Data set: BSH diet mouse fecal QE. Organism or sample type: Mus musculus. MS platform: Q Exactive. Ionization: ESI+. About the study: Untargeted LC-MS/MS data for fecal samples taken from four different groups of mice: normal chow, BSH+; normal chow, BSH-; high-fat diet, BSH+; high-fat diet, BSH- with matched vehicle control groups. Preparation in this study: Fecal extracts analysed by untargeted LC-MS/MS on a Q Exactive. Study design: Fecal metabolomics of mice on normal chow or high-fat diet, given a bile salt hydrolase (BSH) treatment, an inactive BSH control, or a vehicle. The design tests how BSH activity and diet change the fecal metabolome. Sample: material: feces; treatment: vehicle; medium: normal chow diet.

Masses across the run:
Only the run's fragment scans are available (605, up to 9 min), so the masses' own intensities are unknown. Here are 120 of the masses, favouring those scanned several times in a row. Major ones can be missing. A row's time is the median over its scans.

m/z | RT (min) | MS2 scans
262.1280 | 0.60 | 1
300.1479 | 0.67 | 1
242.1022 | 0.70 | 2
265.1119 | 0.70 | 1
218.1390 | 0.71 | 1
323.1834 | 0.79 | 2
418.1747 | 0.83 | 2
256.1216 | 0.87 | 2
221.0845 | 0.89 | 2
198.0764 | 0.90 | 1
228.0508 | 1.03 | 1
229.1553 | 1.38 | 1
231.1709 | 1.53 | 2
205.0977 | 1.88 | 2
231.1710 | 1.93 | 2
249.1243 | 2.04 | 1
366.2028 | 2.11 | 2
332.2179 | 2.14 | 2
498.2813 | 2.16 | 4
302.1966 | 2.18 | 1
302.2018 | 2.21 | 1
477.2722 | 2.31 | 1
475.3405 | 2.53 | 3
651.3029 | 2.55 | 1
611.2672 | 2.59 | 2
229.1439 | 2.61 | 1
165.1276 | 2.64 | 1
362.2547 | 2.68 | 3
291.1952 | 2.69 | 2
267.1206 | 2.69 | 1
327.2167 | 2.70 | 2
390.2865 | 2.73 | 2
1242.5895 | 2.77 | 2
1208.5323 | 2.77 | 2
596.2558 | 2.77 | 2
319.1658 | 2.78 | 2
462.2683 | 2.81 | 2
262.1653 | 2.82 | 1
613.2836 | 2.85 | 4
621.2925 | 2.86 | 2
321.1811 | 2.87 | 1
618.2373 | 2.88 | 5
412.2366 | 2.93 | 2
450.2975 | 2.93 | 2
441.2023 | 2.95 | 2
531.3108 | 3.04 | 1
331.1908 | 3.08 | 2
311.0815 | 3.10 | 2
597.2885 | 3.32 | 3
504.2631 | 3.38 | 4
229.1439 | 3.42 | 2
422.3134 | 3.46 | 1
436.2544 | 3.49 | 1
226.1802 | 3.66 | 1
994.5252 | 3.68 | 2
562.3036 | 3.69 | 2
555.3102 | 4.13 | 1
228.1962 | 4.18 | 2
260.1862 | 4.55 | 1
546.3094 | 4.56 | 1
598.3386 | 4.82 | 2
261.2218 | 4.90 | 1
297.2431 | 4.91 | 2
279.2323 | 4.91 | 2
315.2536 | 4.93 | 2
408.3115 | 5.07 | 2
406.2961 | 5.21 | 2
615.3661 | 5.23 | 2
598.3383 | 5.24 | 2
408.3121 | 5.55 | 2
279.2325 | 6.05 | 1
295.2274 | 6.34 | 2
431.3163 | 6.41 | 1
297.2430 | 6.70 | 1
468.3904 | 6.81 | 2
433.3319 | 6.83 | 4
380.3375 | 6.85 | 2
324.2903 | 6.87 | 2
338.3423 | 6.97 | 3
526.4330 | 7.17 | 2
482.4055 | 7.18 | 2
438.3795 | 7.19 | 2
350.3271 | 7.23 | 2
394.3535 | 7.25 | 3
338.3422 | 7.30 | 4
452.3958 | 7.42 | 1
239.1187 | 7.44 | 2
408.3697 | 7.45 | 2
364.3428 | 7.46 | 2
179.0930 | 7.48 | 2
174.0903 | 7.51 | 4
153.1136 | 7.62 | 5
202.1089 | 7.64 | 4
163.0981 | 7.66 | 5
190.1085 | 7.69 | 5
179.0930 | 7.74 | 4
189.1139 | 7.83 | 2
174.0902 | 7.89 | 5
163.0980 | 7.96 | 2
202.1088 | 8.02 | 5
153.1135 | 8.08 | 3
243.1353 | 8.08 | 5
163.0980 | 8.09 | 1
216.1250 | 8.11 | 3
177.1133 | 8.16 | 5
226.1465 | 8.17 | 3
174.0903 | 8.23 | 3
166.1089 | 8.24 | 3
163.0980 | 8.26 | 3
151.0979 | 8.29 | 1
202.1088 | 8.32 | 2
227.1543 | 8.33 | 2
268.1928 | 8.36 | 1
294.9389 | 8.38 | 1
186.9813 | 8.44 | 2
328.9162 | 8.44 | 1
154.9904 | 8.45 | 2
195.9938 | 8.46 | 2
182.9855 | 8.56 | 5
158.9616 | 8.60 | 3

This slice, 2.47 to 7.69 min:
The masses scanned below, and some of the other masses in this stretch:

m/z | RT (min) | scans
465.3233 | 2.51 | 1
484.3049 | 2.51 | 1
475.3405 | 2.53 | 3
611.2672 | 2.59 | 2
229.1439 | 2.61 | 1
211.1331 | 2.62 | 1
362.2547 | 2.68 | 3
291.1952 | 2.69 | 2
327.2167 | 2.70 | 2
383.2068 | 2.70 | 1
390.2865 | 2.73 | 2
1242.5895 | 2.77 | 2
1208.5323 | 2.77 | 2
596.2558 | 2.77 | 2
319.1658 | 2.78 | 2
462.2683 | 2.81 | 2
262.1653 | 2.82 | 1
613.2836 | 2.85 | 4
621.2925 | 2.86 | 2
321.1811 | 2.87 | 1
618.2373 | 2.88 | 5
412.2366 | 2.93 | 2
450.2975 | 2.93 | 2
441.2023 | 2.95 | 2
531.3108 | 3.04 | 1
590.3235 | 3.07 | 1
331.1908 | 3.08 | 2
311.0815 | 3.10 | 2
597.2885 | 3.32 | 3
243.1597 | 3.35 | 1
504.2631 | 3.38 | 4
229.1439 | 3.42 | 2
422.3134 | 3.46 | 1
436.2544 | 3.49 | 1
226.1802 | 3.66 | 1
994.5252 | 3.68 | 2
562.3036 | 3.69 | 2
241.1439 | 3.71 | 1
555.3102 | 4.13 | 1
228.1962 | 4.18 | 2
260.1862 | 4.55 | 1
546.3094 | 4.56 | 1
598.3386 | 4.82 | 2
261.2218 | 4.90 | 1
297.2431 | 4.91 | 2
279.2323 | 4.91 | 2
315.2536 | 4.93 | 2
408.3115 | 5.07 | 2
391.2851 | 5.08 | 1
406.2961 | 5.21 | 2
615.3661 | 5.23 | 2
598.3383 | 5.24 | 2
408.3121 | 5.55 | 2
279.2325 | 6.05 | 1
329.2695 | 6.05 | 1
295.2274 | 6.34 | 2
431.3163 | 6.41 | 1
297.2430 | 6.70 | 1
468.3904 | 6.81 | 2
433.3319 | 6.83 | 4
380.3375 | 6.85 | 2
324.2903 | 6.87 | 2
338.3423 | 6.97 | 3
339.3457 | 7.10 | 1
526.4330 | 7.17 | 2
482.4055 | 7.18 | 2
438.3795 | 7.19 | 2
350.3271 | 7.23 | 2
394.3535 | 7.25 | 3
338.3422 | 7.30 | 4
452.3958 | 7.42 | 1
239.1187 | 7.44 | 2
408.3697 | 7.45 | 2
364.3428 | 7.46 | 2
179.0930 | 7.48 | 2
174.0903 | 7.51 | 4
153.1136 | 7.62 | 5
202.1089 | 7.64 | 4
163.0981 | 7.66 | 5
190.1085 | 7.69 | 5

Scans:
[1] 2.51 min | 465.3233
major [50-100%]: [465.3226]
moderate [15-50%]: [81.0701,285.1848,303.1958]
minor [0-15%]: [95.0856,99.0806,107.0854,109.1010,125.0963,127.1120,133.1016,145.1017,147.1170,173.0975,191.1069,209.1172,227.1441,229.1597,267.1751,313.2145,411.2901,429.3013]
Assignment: Likely formula C27H44O6 ([M+H]+, ion C27H45O6+). Class: Steroids and steroid derivatives.
Fragment ions: 465.3226 C27H45O6+ (precursor) | 429.3013 C27H41O4+ | 411.2901 C27H39O3+ | 303.1958 C19H27O3+ | 229.1597 C16H21O+ | 227.1441 C16H19O+ | 209.1172 C12H17O3+ | 191.1069 C12H15O2+ | 147.1170 C11H15+ | 145.1017 C11H13+ | 133.1016 C10H13+ | 127.1120 C8H15O+ | 125.0963 C8H13O+ | 109.1010 C8H13+ | 107.0854 C8H11+ | 99.0806 C6H11O+ | 95.0856 C7H11+ | 81.0701 C6H9+
Ranked candidates for C27H44O6 [M+H]+: CC(C)(O)CCC(O)C(C)(O)C1CCC2C3=CC(=O)C4CC(O)C(O)CC4(C)C3CCC21C, p=0.14 | Ecdysone, CC(C(O)CCC(C)(C)O)C1CCC2(O)C3=CC(=O)C4CC(O)C(O)CC4(C)C3CCC12C, p=0.05 | 2-Deoxy-20-hydroxyecdysone, CC(C)(O)CCC(O)C(C)(O)C1CCC2(O)C3=CC(=O)C4CC(O)CCC4(C)C3CCC12C, p=0.03 | other, p=0.78

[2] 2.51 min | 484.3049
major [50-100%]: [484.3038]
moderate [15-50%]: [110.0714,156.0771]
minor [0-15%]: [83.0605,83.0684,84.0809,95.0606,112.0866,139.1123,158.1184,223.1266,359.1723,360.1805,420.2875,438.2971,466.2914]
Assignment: Neutral losses: CH2O2 + H2O to 420.2875. Small ions: 158.1184 C8H16NO2+, 156.0771 C6H10N3O2+, 139.1123 C9H15O+, 112.0866 C5H10N3+, 110.0714 C5H8N3+, 95.0606 C5H7N2+, 84.0809 C5H10N+, 83.0605 C4H7N2+. Often a marker: 110.0714 (histidine immonium); isomers are possible. No formula scored well. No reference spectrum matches. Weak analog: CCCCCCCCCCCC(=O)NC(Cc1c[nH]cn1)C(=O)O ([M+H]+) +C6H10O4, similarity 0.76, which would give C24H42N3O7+.

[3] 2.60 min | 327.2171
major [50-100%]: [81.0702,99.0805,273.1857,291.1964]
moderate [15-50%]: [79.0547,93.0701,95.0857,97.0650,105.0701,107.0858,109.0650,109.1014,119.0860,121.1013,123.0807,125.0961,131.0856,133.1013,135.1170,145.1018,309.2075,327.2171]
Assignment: Likely formula C18H30O5 ([M+H]+, ion C18H31O5+).
Fragment ions: 327.2171 C18H31O5+ (precursor) | 309.2075 C18H29O4+ | 291.1964 C18H27O3+ | 273.1857 C18H25O2+ | 145.1018 C11H13+ | 135.1170 C10H15+ | 133.1013 C10H13+ | 131.0856 C10H11+ | 125.0961 C8H13O+ | 123.0807 C8H11O+ | 121.1013 C9H13+ | 119.0860 C9H11+ | 109.1014 C8H13+ | 109.0650 C7H9O+ | 107.0858 C8H11+ | 105.0701 C8H9+ | 99.0805 C6H11O+ | 97.0650 C6H9O+ | 95.0857 C7H11+ | 93.0701 C7H9+ | 81.0702 C6H9+ | 79.0547 C6H7+

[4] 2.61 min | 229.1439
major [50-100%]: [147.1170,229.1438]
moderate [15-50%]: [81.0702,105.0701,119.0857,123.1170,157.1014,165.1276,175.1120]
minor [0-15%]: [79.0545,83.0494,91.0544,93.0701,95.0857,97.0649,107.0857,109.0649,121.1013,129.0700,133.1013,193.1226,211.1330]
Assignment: Level 3: C12H20O4 | [M+H]+ | FA 12:2;O2 or isomer. The places of the oxygens and of any double bond are not determined.
Fragment ions: 229.1438 C12H21O4+ (precursor) | 193.1226 C12H17O2+ | 175.1120 C12H15O+ | 165.1276 C11H17O+ | 157.1014 C12H13+ | 147.1170 C11H15+ | 133.1013 C10H13+ | 129.0700 C10H9+ | 123.1170 C9H15+ | 121.1013 C9H13+ | 119.0857 C9H11+ | 109.0649 C7H9O+ | 107.0857 C8H11+ | 105.0701 C8H9+ | 97.0649 C6H9O+ | 95.0857 C7H11+ | 93.0701 C7H9+ | 91.0544 C7H7+ | 83.0494 C5H7O+ | 81.0702 C6H9+ | 79.0545 C6H7+

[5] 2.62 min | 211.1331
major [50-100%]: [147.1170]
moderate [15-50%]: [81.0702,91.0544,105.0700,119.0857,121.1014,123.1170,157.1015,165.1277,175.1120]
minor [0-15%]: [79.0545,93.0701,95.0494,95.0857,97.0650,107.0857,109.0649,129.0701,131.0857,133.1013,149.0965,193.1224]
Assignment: Appears at about the same time as scan 4, and the two masses fit one molecule, C12H20O4, as [M+H]+ there and [M+H-H2O]+ here. The ion is then C12H19O3+.
Fragment ions: 193.1224 C12H17O2+ | 175.1120 C12H15O+ | 165.1277 C11H17O+ | 157.1015 C12H13+ | 149.0965 C10H13O+ | 147.1170 C11H15+ | 133.1013 C10H13+ | 131.0857 C10H11+ | 129.0701 C10H9+ | 123.1170 C9H15+ | 121.1014 C9H13+ | 119.0857 C9H11+ | 109.0649 C7H9O+ | 107.0857 C8H11+ | 105.0700 C8H9+ | 97.0650 C6H9O+ | 95.0857 C7H11+ | 95.0494 C6H7O+ | 93.0701 C7H9+ | 91.0544 C7H7+ | 81.0702 C6H9+ | 79.0545 C6H7+

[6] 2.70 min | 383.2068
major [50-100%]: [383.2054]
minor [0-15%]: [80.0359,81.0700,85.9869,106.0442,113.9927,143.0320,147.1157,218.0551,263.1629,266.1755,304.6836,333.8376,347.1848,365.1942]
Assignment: Neutral losses: 2 H2O to 347.1848. Small ions: 81.0700 C6H9+. No formula scored well. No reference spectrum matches.

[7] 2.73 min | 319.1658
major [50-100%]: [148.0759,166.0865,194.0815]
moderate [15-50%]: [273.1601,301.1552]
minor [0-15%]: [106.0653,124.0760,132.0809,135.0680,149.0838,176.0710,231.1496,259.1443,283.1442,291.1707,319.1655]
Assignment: Ion formula C17H23N2O4+; adduct and structure open.
Fragment ions: 319.1655 C17H23N2O4+ (precursor) | 301.1552 C17H21N2O3+ | 273.1601 C16H21N2O2+ | 231.1496 C14H19N2O+ | 194.0815 C10H12NO3+ | 176.0710 C10H10NO2+ | 166.0865 C9H12NO2+ | 148.0759 C9H10NO+

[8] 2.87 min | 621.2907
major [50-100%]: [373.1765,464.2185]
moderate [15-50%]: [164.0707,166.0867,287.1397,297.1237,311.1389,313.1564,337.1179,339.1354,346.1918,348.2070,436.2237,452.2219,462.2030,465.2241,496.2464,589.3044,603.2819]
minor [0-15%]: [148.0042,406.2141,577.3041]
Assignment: Likely formula C33H40N4O8 ([M+H]+, ion C33H41N4O8+).
Fragment ions: 603.2819 C33H39N4O7+ | 577.3041 C32H41N4O6+ | 464.2185 C26H30N3O5+ | 462.2030 C26H28N3O5+ | 452.2219 C30H30NO3+ | 436.2237 C25H30N3O4+ | 406.2141 C24H28N3O3+ | 373.1765 C20H25N2O5+ | 348.2070 C22H26N3O+ | 346.1918 C22H24N3O+ | 339.1354 C19H19N2O4+ | 337.1179 C19H17N2O4+ | 313.1564 C18H21N2O3+ | 311.1389 C18H19N2O3+ | 297.1237 C17H17N2O3+ | 287.1397 C16H19N2O3+ | 166.0867 C9H12NO2+ | 164.0707 C9H10NO2+
Ranked candidates for C33H40N4O8 [M+H]+: CCC1=C(C)C(Cc2[nH]c(C3c4[nH]c(CC5NC(=O)C(C)=C5CCO)c(C)c4C(=O)C3C(=O)O)c(CCC(=O)O)c2C)NC1=O (in silico), p=0.08 | CCc1c(C2c3[nH]c(Cc4[nH]c(C=O)c(C)c4CCO)c(C)c3C(=O)C2C(=O)O)[nH]c(CC2NC(=O)C(C(O)CO)=C2C)c1C (in silico), p=0.03 | other, p=0.89

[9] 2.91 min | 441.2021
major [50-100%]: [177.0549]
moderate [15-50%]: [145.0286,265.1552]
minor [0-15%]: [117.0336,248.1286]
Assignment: C24H28N2O6, [M+H]+: Diferuloyl putrescine or an isomer (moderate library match). COc1cc(C=CC(=O)NCCCCNC(=O)C=Cc2ccc(O)c(OC)c2)ccc1O.
Fragment ions: 265.1552 C14H21N2O3+ | 248.1286 C14H18NO3+ | 177.0549 C10H9O3+ | 145.0286 C9H5O2+ | 117.0336 C8H5O+

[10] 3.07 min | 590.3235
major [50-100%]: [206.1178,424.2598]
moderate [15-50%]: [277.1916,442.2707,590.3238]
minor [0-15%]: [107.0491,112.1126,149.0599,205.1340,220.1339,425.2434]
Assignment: Likely formula C34H43N3O6 ([M+H]+, ion C34H44N3O6+). A better scan would help confirm this.
Fragment ions: 590.3238 C34H44N3O6+ (precursor) | 442.2707 C25H36N3O4+ | 425.2434 C25H33N2O4+ | 424.2598 C25H34N3O3+ | 277.1916 C16H25N2O2+ | 220.1339 C13H18NO2+ | 206.1178 C12H16NO2+ | 205.1340 C12H17N2O+ | 149.0599 C9H9O2+ | 107.0491 C7H7O+
Ranked candidates for C34H43N3O6 [M+H]+: O=C(CCc1ccc(O)cc1)NCCCCN(CCCNC(=O)CCc1ccc(O)cc1)C(=O)CCc1ccc(O)cc1 (in silico), p=0.16 | other, p=0.84

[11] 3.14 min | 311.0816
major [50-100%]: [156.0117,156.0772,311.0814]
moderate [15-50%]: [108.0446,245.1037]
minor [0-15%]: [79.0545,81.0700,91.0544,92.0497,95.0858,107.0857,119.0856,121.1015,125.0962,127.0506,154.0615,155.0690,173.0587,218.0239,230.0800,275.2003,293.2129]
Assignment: [M+H]+, C12H14N4O4S, COc1cc(NS(=O)(=O)c2ccc(N)cc2)nc(OC)n1, Sulfadimethoxine [level 2].
Fragment ions: 311.0814 C12H15N4O4S+ (precursor) | 245.1037 C12H13N4O2+ | 218.0239 C6H8N3O4S+ (piece *S(=O)(=O)Nc1cc(OC)nc(OC)n1) | 156.0772 C6H10N3O2+ (piece *Nc1cc(OC)nc(OC)n1) | 156.0117 C6H6NO2S+ (piece *S(=O)(=O)c1ccc(N)cc1) | 154.0615 C6H8N3O2+ (piece *Nc1cc(OC)nc(OC)n1) | 127.0506 C5H7N2O2+ | 108.0446 C6H6NO+ | 92.0497 C6H6N+ (piece *c1ccc(N)cc1)

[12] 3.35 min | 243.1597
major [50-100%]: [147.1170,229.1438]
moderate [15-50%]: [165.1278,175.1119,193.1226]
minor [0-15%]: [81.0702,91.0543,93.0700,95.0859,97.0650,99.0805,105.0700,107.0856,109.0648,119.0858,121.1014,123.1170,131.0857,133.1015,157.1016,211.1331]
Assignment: Tentatively the lipid FA 12:2;O2 methyl ester (C13H22O4, [M+H]+).
Fragment ions: 229.1438 C12H21O4+ | 211.1331 C12H19O3+ | 193.1226 C12H17O2+ | 175.1119 C12H15O+ | 165.1278 C11H17O+ | 157.1016 C12H13+ | 147.1170 C11H15+ | 133.1015 C10H13+ | 123.1170 C9H15+ | 121.1014 C9H13+ | 119.0858 C9H11+ | 105.0700 C8H9+ | 97.0650 C6H9O+ | 91.0543 C7H7+ | 81.0702 C6H9+

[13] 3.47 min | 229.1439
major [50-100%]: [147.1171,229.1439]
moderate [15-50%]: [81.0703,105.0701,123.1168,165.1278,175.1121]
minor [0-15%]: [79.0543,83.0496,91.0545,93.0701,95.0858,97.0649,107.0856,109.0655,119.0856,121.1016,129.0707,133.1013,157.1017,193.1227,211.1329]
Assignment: [M+H]+ of C12H20O4. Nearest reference: FA 12:2;O2; the fit is partial.
Fragment ions: 229.1439 C12H21O4+ (precursor) | 193.1227 C12H17O2+ | 175.1121 C12H15O+ | 165.1278 C11H17O+ | 157.1017 C12H13+ | 147.1171 C11H15+ | 133.1013 C10H13+ | 129.0707 C10H9+ | 123.1168 C9H15+ | 121.1016 C9H13+ | 119.0856 C9H11+ | 109.0655 C7H9O+ | 107.0856 C8H11+ | 105.0701 C8H9+ | 97.0649 C6H9O+ | 95.0858 C7H11+ | 93.0701 C7H9+ | 91.0545 C7H7+ | 83.0496 C5H7O+ | 81.0703 C6H9+ | 79.0543 C6H7+

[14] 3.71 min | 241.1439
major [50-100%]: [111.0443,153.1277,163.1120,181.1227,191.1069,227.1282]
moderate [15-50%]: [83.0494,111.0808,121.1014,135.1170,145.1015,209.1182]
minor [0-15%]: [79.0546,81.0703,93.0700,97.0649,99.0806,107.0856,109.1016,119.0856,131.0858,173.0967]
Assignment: Likely formula C13H20O4 ([M+H]+, ion C13H21O4+).
Fragment ions: 227.1282 C12H19O4+ | 209.1182 C12H17O3+ | 191.1069 C12H15O2+ | 181.1227 C11H17O2+ | 173.0967 C12H13O+ | 163.1120 C11H15O+ | 153.1277 C10H17O+ | 145.1015 C11H13+ | 135.1170 C10H15+ | 131.0858 C10H11+ | 121.1014 C9H13+ | 119.0856 C9H11+ | 111.0808 C7H11O+ | 111.0443 C6H7O2+ | 109.1016 C8H13+ | 107.0856 C8H11+ | 99.0806 C6H11O+ | 97.0649 C6H9O+ | 93.0700 C7H9+ | 83.0494 C5H7O+ | 81.0703 C6H9+ | 79.0546 C6H7+
Ranked candidates for C13H20O4 [M+H]+: methyl 7-(3-hydroxy-5-oxocyclopenten-1-yl)heptanoate, COC(=O)CCCCCCC1=CC(O)CC1=O, p=0.09 | methyl 7-(2,5-dioxocyclopentyl)heptanoate, COC(=O)CCCCCCC1C(=O)CCC1=O, p=0.09 | methyl 7-(2-methyl-5-oxo-2H-furan-4-yl)heptanoate, COC(=O)CCCCCCC1=CC(C)OC1=O, p=0.04 | methyl 7-(4-hydroxy-5-oxocyclopenten-1-yl)heptanoate, COC(=O)CCCCCCC1=CCC(O)C1=O, p=0.04 | other, p=0.74

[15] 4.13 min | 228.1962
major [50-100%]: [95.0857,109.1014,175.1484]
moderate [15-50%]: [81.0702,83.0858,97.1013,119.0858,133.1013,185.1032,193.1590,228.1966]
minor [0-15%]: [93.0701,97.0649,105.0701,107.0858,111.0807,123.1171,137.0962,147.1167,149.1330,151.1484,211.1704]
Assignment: Ion formula C13H26NO2+; adduct and structure open.
Fragment ions: 228.1966 C13H26NO2+ (precursor) | 211.1704 C13H23O2+ | 193.1590 C13H21O+ | 175.1484 C13H19+ | 151.1484 C11H19+ | 149.1330 C11H17+ | 147.1167 C11H15+ | 133.1013 C10H13+ | 123.1171 C9H15+ | 119.0858 C9H11+ | 111.0807 C7H11O+ | 109.1014 C8H13+ | 107.0858 C8H11+ | 105.0701 C8H9+ | 97.1013 C7H13+ | 97.0649 C6H9O+ | 95.0857 C7H11+ | 93.0701 C7H9+ | 83.0858 C6H11+ | 81.0702 C6H9+

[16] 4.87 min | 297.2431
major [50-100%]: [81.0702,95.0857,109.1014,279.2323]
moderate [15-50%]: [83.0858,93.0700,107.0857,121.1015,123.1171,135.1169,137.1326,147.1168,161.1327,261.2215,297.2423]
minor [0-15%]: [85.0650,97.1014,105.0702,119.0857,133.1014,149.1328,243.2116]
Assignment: Ion formula C18H33O3+; adduct and structure open.
Fragment ions: 297.2423 C18H33O3+ (precursor) | 279.2323 C18H31O2+ | 261.2215 C18H29O+ | 243.2116 C18H27+ | 161.1327 C12H17+ | 149.1328 C11H17+ | 147.1168 C11H15+ | 137.1326 C10H17+ | 135.1169 C10H15+ | 133.1014 C10H13+ | 123.1171 C9H15+ | 121.1015 C9H13+ | 119.0857 C9H11+ | 109.1014 C8H13+ | 107.0857 C8H11+ | 105.0702 C8H9+ | 97.1014 C7H13+ | 95.0857 C7H11+ | 93.0700 C7H9+ | 85.0650 C5H9O+ | 83.0858 C6H11+ | 81.0702 C6H9+

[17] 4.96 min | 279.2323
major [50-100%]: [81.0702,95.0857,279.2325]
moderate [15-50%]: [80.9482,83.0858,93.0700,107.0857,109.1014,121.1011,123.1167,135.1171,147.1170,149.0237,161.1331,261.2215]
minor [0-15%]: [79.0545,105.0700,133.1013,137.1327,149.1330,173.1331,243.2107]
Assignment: [M+H]+ of C18H30O2. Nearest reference: FA 18:3; the fit is partial.
Fragment ions: 279.2325 C18H31O2+ (precursor) | 261.2215 C18H29O+ | 243.2107 C18H27+ | 161.1331 C12H17+ | 149.1330 C11H17+ | 147.1170 C11H15+ | 137.1327 C10H17+ | 135.1171 C10H15+ | 133.1013 C10H13+ | 123.1167 C9H15+ | 121.1011 C9H13+ | 109.1014 C8H13+ | 107.0857 C8H11+ | 105.0700 C8H9+ | 95.0857 C7H11+ | 93.0700 C7H9+ | 83.0858 C6H11+ | 81.0702 C6H9+ | 79.0545 C6H7+

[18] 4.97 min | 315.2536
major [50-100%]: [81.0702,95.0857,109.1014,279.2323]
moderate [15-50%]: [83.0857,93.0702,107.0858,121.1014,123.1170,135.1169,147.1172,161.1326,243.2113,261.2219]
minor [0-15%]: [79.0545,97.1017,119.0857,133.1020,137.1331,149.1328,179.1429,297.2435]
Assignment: Likely formula C18H34O4 ([M+H]+, ion C18H35O4+).
Fragment ions: 297.2435 C18H33O3+ | 279.2323 C18H31O2+ | 261.2219 C18H29O+ | 243.2113 C18H27+ | 161.1326 C12H17+ | 149.1328 C11H17+ | 147.1172 C11H15+ | 137.1331 C10H17+ | 135.1169 C10H15+ | 133.1020 C10H13+ | 123.1170 C9H15+ | 121.1014 C9H13+ | 119.0857 C9H11+ | 109.1014 C8H13+ | 107.0858 C8H11+ | 97.1017 C7H13+ | 95.0857 C7H11+ | 93.0702 C7H9+ | 83.0857 C6H11+ | 81.0702 C6H9+ | 79.0545 C6H7+
Ranked candidates for C18H34O4 [M+H]+: 18-hydroxy-(9,10)-epoxy-octadecanoate, O=C(O)CCCCCCCC1OC1CCCCCCCCO, p=0.10 | other, p=0.90

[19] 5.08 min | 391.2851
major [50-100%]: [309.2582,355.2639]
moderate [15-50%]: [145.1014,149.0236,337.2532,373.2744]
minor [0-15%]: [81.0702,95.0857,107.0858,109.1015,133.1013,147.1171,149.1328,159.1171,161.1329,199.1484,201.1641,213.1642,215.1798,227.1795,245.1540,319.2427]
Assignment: C24H38O4, seen as [M+H]+. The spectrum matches 12-Ketolithocholic acid, CC(CCC(=O)O)C1CCC2C3CCC4CC(O)CCC4(C)C3CC(=O)C12C (MSI level 2).
Fragment ions: 373.2744 C24H37O3+ | 355.2639 C24H35O2+ | 337.2532 C24H33O+ | 319.2427 C24H31+ | 309.2582 C23H33+ | 245.1540 C16H21O2+ | 227.1795 C17H23+ | 215.1798 C16H23+ | 213.1642 C16H21+ | 201.1641 C15H21+ | 199.1484 C15H19+ | 161.1329 C12H17+ | 159.1171 C12H15+ | 149.1328 C11H17+ | 147.1171 C11H15+ | 145.1014 C11H13+ | 133.1013 C10H13+ | 109.1015 C8H13+ | 107.0858 C8H11+ | 95.0857 C7H11+ | 81.0702 C6H9+

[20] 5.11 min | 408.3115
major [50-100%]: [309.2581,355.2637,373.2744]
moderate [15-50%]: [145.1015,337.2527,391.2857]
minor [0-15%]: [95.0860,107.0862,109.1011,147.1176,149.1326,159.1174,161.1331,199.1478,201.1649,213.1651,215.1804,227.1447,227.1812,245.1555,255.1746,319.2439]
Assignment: Elutes with scan 19, and the two masses fit one molecule, C24H38O4, as [M+H]+ there and [M+NH4]+ here. C24H38O4, [M+NH4]+: 12-Ketolithocholic acid or an isomer (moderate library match). CC(CCC(=O)O)C1CCC2C3CCC4CC(O)CCC4(C)C3CC(=O)C12C.
Fragment ions: 391.2857 C24H39O4+ | 373.2744 C24H37O3+ | 355.2637 C24H35O2+ | 337.2527 C24H33O+ | 309.2581 C23H33+ | 109.1011 C8H13+ | 107.0862 C8H11+

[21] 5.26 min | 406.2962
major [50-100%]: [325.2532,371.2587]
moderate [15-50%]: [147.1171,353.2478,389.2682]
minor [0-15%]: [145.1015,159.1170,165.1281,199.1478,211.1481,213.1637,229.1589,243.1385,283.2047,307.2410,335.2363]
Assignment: Ion formula C24H40NO4+; adduct and structure open.
Fragment ions: 389.2682 C24H37O4+ | 371.2587 C24H35O3+ | 353.2478 C24H33O2+ | 335.2363 C24H31O+ | 325.2532 C23H33O+ | 211.1481 C16H19+ | 147.1171 C11H15+ | 145.1015 C11H13+

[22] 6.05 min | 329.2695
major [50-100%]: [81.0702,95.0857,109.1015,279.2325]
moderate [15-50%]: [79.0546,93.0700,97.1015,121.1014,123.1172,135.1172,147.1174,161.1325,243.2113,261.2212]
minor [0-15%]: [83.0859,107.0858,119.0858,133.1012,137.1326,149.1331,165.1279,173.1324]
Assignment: Tentatively the lipid FA 18:1;O2 methyl ester (C19H36O4, [M+H]+).
Fragment ions: 279.2325 C18H31O2+ | 261.2212 C18H29O+ | 243.2113 C18H27+ | 173.1324 C13H17+ | 165.1279 C11H17O+ | 161.1325 C12H17+ | 149.1331 C11H17+ | 147.1174 C11H15+ | 137.1326 C10H17+ | 135.1172 C10H15+ | 133.1012 C10H13+ | 123.1172 C9H15+ | 121.1014 C9H13+ | 119.0858 C9H11+ | 109.1015 C8H13+ | 107.0858 C8H11+ | 97.1015 C7H13+ | 95.0857 C7H11+ | 93.0700 C7H9+ | 83.0859 C6H11+ | 81.0702 C6H9+ | 79.0546 C6H7+

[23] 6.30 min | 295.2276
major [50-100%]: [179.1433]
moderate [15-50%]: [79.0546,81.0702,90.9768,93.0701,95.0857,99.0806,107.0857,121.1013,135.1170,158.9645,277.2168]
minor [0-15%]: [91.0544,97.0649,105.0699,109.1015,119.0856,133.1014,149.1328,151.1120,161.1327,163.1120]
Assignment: C18H30O3, seen as [M+H]+: FA 18:3;O.
Fragment ions: 277.2168 C18H29O2+ | 179.1433 C12H19O+ | 163.1120 C11H15O+ | 161.1327 C12H17+ | 151.1120 C10H15O+ | 149.1328 C11H17+ | 135.1170 C10H15+ | 133.1014 C10H13+ | 121.1013 C9H13+ | 119.0856 C9H11+ | 109.1015 C8H13+ | 107.0857 C8H11+ | 105.0699 C8H9+ | 99.0806 C6H11O+ | 97.0649 C6H9O+ | 95.0857 C7H11+ | 93.0701 C7H9+ | 91.0544 C7H7+ | 81.0702 C6H9+ | 79.0546 C6H7+

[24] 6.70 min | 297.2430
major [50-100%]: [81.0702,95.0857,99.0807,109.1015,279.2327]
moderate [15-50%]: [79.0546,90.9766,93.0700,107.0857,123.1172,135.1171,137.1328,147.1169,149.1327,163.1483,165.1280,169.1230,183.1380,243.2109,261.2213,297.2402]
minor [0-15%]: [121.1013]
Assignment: Ion formula C18H33O3+; adduct and structure open.
Fragment ions: 297.2402 C18H33O3+ (precursor) | 279.2327 C18H31O2+ | 261.2213 C18H29O+ | 243.2109 C18H27+ | 183.1380 C11H19O2+ | 169.1230 C10H17O2+ | 165.1280 C11H17O+ | 163.1483 C12H19+ | 149.1327 C11H17+ | 147.1169 C11H15+ | 137.1328 C10H17+ | 135.1171 C10H15+ | 123.1172 C9H15+ | 121.1013 C9H13+ | 109.1015 C8H13+ | 107.0857 C8H11+ | 99.0807 C6H11O+ | 95.0857 C7H11+ | 93.0700 C7H9+ | 81.0702 C6H9+ | 79.0546 C6H7+

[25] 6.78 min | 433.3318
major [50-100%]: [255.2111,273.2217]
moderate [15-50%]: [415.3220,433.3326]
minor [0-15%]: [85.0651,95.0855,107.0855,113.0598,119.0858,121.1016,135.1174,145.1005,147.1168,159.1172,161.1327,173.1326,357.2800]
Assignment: Ion formula C27H45O4+; adduct and structure open.
Fragment ions: 433.3326 C27H45O4+ (precursor) | 415.3220 C27H43O3+ | 357.2800 C24H37O2+ | 273.2217 C19H29O+ | 255.2111 C19H27+ | 173.1326 C13H17+ | 161.1327 C12H17+ | 159.1172 C12H15+ | 147.1168 C11H15+

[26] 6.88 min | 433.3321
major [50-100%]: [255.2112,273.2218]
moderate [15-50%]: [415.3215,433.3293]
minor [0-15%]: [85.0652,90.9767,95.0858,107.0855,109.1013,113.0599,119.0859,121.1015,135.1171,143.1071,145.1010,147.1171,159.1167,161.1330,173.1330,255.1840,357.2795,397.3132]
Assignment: Ion formula C27H45O4+; adduct and structure open.
Fragment ions: 433.3293 C27H45O4+ (precursor) | 415.3215 C27H43O3+ | 357.2795 C24H37O2+ | 273.2218 C19H29O+ | 255.2112 C19H27+ | 173.1330 C13H17+ | 161.1330 C12H17+ | 159.1167 C12H15+ | 147.1171 C11H15+ | 145.1010 C11H13+ | 121.1015 C9H13+ | 113.0599 C6H9O2+

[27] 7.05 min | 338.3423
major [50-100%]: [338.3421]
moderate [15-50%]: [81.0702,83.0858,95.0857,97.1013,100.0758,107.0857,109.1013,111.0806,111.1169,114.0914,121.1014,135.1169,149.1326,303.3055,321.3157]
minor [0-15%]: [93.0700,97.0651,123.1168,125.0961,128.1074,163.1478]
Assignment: Likely formula C22H43NO ([M+H]+, ion C22H44NO+). Class: Fatty Acyls.
Fragment ions: 338.3421 C22H44NO+ (precursor) | 321.3157 C22H41O+ | 303.3055 C22H39+ | 163.1478 C12H19+ | 149.1326 C11H17+ | 135.1169 C10H15+ | 128.1074 C7H14NO+ | 125.0961 C8H13O+ | 123.1168 C9H15+ | 121.1014 C9H13+ | 114.0914 C6H12NO+ | 111.1169 C8H15+ | 111.0806 C7H11O+ | 109.1013 C8H13+ | 107.0857 C8H11+ | 100.0758 C5H10NO+ | 97.1013 C7H13+ | 97.0651 C6H9O+ | 95.0857 C7H11+ | 93.0700 C7H9+ | 83.0858 C6H11+ | 81.0702 C6H9+

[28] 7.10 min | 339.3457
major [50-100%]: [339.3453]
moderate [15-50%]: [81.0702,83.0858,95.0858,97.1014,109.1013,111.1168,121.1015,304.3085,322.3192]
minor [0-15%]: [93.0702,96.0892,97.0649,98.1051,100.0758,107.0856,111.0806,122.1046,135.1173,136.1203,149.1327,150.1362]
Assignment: Ion formula C22H44NO+; adduct and structure open. What was isolated is the M+1 isotope of that ion.

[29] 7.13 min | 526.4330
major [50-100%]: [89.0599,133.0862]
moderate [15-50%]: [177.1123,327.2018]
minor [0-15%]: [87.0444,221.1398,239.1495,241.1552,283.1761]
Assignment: Likely formula C27H56O8 ([M+NH4]+, ion C27H60NO8+).
Fragment ions: 327.2018 C14H31O8+ | 283.1761 C12H27O7+ | 239.1495 C10H23O6+
Ranked candidates for C27H56O8 [M+NH4]+: CCCCCCCCCCCCCOCCOCCOCCOCCOCCOCCOCCO, p=0.19 | CCCCCCCCCCCC(C)OCCOCCOCCOCCOCCOCCOCCO (in silico), p=0.10 | other, p=0.71

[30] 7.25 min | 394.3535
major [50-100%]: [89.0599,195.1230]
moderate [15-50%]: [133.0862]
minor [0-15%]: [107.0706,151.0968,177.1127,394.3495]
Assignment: Likely formula C21H44O5 ([M+NH4]+, ion C21H48NO5+).
Fragment ions: 394.3495 C21H48NO5+ (precursor) | 195.1230 C8H19O5+ | 151.0968 C6H15O4+ | 107.0706 C4H11O3+
Ranked candidates for C21H44O5 [M+NH4]+: 2-[2-[2-(2-tridecoxyethoxy)ethoxy]ethoxy]ethanol, CCCCCCCCCCCCCOCCOCCOCCOCCO, p=0.13 | 2-[2-[2-(2-tridecan-7-yloxyethoxy)ethoxy]ethoxy]ethanol, CCCCCCC(CCCCCC)OCCOCCOCCOCCO, p=0.06 | CCCCCCCCCCCC(C)OCCOCCOCCOCCO (in silico), p=0.04 | other, p=0.77

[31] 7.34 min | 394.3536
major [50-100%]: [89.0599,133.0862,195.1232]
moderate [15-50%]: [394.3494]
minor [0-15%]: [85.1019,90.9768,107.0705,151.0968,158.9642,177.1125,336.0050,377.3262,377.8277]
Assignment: Likely formula C21H44O5 ([M+NH4]+, ion C21H48NO5+).
Fragment ions: 394.3494 C21H48NO5+ (precursor) | 195.1232 C8H19O5+ | 151.0968 C6H15O4+ | 107.0705 C4H11O3+
Ranked candidates for C21H44O5 [M+NH4]+: 2-[2-[2-(2-tridecoxyethoxy)ethoxy]ethoxy]ethanol, CCCCCCCCCCCCCOCCOCCOCCOCCO, p=0.13 | 2-[2-[2-(2-tridecan-7-yloxyethoxy)ethoxy]ethoxy]ethanol, CCCCCCC(CCCCCC)OCCOCCOCCOCCO, p=0.06 | CCCCCCCCCCCC(C)OCCOCCOCCOCCO (in silico), p=0.04 | other, p=0.77

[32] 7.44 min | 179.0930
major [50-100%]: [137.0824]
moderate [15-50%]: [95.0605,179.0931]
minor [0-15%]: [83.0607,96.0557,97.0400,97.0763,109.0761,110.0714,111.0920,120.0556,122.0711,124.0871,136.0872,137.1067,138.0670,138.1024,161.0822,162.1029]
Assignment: Ion formula C8H11N4O+; adduct and structure open.
Fragment ions: 179.0931 C8H11N4O+ (precursor) | 161.0822 C8H9N4+ | 138.0670 C6H8N3O+ | 137.0824 C6H9N4+ | 136.0872 C7H10N3+ | 120.0556 C6H6N3+ | 110.0714 C5H8N3+ | 97.0400 C4H5N2O+ | 95.0605 C5H7N2+

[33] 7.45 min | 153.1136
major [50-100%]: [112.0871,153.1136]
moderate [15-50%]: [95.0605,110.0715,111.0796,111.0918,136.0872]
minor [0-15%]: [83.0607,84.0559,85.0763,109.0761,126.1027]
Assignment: Ion formula C7H13N4+; adduct and structure open.
Fragment ions: 153.1136 C7H13N4+ (precursor) | 136.0872 C7H10N3+ | 126.1027 C6H12N3+ | 112.0871 C5H10N3+ | 111.0918 C6H11N2+ | 110.0715 C5H8N3+ | 109.0761 C6H9N2+ | 95.0605 C5H7N2+ | 85.0763 C4H9N2+

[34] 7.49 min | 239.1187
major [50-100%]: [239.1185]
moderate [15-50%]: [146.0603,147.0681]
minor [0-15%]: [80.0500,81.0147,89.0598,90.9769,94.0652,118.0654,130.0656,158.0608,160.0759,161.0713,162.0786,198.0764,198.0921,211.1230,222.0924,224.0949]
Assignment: Ion formula C15H15N2O+; adduct and structure open.
Fragment ions: 239.1185 C15H15N2O+ (precursor) | 224.0949 C14H12N2O+• | 222.0924 C15H12NO+ | 211.1230 C14H15N2+ | 198.0921 C13H12NO+ | 160.0759 C10H10NO+ | 158.0608 C10H8NO+ | 147.0681 C9H9NO+• | 146.0603 C9H8NO+ | 118.0654 C8H8N+ | 94.0652 C6H8N+ | 80.0500 C5H6N+

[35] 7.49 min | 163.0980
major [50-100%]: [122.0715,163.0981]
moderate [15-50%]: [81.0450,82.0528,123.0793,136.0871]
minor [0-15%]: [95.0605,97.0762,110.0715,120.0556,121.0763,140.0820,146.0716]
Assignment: Ion formula C8H11N4+; adduct and structure open.
Fragment ions: 163.0981 C8H11N4+ (precursor) | 146.0716 C8H8N3+ | 136.0871 C7H10N3+ | 123.0793 C6H9N3+• | 122.0715 C6H8N3+ | 121.0763 C7H9N2+ | 120.0556 C6H6N3+ | 97.0762 C5H9N2+ | 95.0605 C5H7N2+ | 81.0450 C4H5N2+

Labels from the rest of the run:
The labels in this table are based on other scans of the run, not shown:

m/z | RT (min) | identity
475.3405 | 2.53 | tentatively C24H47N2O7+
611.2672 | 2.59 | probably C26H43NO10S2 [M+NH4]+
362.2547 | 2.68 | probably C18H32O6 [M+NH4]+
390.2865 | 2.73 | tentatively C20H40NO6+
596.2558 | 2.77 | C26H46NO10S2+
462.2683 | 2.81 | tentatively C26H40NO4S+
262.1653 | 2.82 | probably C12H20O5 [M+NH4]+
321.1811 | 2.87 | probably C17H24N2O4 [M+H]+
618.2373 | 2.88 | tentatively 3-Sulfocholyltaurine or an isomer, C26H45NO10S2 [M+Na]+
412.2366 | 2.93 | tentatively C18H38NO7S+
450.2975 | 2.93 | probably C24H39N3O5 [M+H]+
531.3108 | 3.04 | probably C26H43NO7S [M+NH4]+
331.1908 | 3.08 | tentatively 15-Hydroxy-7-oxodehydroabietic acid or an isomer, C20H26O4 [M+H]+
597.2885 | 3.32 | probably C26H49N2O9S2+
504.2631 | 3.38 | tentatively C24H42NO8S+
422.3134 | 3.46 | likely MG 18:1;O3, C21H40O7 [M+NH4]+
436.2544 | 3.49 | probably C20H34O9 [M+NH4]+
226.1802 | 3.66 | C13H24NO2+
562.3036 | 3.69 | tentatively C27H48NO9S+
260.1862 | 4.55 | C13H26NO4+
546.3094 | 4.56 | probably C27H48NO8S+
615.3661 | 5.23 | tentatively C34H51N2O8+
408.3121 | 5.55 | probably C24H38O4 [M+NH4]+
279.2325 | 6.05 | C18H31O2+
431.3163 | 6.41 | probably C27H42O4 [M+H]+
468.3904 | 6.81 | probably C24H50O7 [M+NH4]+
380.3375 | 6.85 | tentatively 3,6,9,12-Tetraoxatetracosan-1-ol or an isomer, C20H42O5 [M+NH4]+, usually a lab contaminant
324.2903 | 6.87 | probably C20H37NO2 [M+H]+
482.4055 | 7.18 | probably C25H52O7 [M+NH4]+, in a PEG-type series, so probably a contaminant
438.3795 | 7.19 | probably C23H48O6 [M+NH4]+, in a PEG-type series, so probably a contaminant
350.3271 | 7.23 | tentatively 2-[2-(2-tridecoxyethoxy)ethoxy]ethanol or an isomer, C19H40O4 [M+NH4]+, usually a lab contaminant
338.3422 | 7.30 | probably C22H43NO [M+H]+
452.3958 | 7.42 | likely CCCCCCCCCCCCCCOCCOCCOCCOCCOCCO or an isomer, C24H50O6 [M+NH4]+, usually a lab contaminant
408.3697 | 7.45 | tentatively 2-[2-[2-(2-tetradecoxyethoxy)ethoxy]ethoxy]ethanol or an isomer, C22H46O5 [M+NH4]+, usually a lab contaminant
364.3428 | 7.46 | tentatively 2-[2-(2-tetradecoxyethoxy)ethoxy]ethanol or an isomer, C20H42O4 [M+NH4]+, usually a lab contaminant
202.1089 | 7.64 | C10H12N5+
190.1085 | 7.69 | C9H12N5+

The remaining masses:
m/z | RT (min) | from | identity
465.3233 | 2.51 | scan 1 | probably C27H44O6 [M+H]+
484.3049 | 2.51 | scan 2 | unlabelled
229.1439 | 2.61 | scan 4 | tentatively FA 12:2;O2 or an isomer, C12H20O4 [M+H]+
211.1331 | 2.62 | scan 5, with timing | probably [M+H-H2O]+ of the molecule that gives 229.1439 (tentatively FA 12:2;O2 or an isomer)
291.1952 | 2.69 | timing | probably [M+H-2H2O]+ of the molecule that gives 327.2167 (C18H30O5)
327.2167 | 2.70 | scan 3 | probably C18H30O5 [M+H]+
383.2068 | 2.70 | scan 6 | unlabelled
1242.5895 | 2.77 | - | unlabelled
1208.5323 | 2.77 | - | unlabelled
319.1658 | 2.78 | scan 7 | C17H23N2O4+
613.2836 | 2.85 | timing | probably [M+NH4]+ of the molecule that gives 618.2373 (tentatively 3-Sulfocholyltaurine or an isomer)
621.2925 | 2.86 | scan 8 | probably C33H40N4O8 [M+H]+
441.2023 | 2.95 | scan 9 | tentatively Diferuloyl putrescine or an isomer, C24H28N2O6 [M+H]+
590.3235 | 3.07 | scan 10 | probably C34H43N3O6 [M+H]+
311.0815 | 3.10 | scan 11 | putatively Sulfadimethoxine, C12H14N4O4S [M+H]+, often an added standard
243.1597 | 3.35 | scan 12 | tentatively FA 12:2;O2 methyl ester, C13H22O4 [M+H]+
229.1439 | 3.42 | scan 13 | tentatively FA 12:2;O2 or an isomer, C12H20O4 [M+H]+
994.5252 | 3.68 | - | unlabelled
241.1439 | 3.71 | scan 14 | probably C13H20O4 [M+H]+
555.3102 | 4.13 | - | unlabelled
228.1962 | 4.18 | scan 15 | C13H26NO2+
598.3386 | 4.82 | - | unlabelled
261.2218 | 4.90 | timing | probably [M+H-H2O]+ of the molecule that gives 279.2323 (tentatively FA 18:3 or an isomer)
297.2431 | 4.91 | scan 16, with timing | probably [M+H-H2O]+ of the molecule that gives 315.2536 (C18H34O4)
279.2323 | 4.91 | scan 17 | tentatively FA 18:3 or an isomer, C18H30O2 [M+H]+
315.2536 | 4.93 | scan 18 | probably C18H34O4 [M+H]+
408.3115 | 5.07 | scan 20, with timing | probably [M+NH4]+ of the molecule that gives 391.2851 (putatively 12-Ketolithocholic acid)
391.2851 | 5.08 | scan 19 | putatively 12-Ketolithocholic acid, C24H38O4 [M+H]+
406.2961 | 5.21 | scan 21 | C24H40NO4+
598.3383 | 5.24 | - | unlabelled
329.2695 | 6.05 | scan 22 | tentatively FA 18:1;O2 methyl ester, C19H36O4 [M+H]+
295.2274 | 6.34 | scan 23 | putatively FA 18:3;O, C18H30O3 [M+H]+
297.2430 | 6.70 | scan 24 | C18H33O3+
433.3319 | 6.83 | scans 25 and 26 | C27H45O4+
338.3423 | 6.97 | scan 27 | probably C22H43NO [M+H]+
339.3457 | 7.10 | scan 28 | perhaps an isotope peak of C22H44NO+
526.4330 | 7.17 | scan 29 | probably C27H56O8 [M+NH4]+, in a PEG-type series, so probably a contaminant
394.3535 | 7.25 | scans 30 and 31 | probably C21H44O5 [M+NH4]+, in a PEG-type series, so probably a contaminant
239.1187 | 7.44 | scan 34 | C15H15N2O+
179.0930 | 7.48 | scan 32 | C8H11N4O+
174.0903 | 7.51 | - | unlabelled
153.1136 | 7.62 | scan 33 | C7H13N4+
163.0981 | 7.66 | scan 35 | C8H11N4+

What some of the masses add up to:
- At 2.61 min, 2 masses probably come from one molecule, tentatively FA 12:2;O2 or an isomer (C12H20O4): 229.1439 [M+H]+ and 211.1331 [M+H-H2O]+.
- At 2.70 min, 2 masses probably come from one molecule, C18H30O5: 327.2167 [M+H]+ and 291.1952 [M+H-2H2O]+.
- At 2.88 min, 2 masses probably come from one molecule, tentatively 3-Sulfocholyltaurine or an isomer (C26H45NO10S2): 618.2373 [M+Na]+ and 613.2836 [M+NH4]+.
- At 4.91 min, 2 masses probably come from one molecule, tentatively FA 18:3 or an isomer (C18H30O2): 279.2323 [M+H]+ and 261.2218 [M+H-H2O]+.
- At 4.93 min, 2 masses probably come from one molecule, C18H34O4: 315.2536 [M+H]+ and 297.2431 [M+H-H2O]+.
- At 5.08 min, 2 masses probably come from one molecule, putatively 12-Ketolithocholic acid (C24H38O4): 391.2851 [M+H]+ and 408.3115 [M+NH4]+.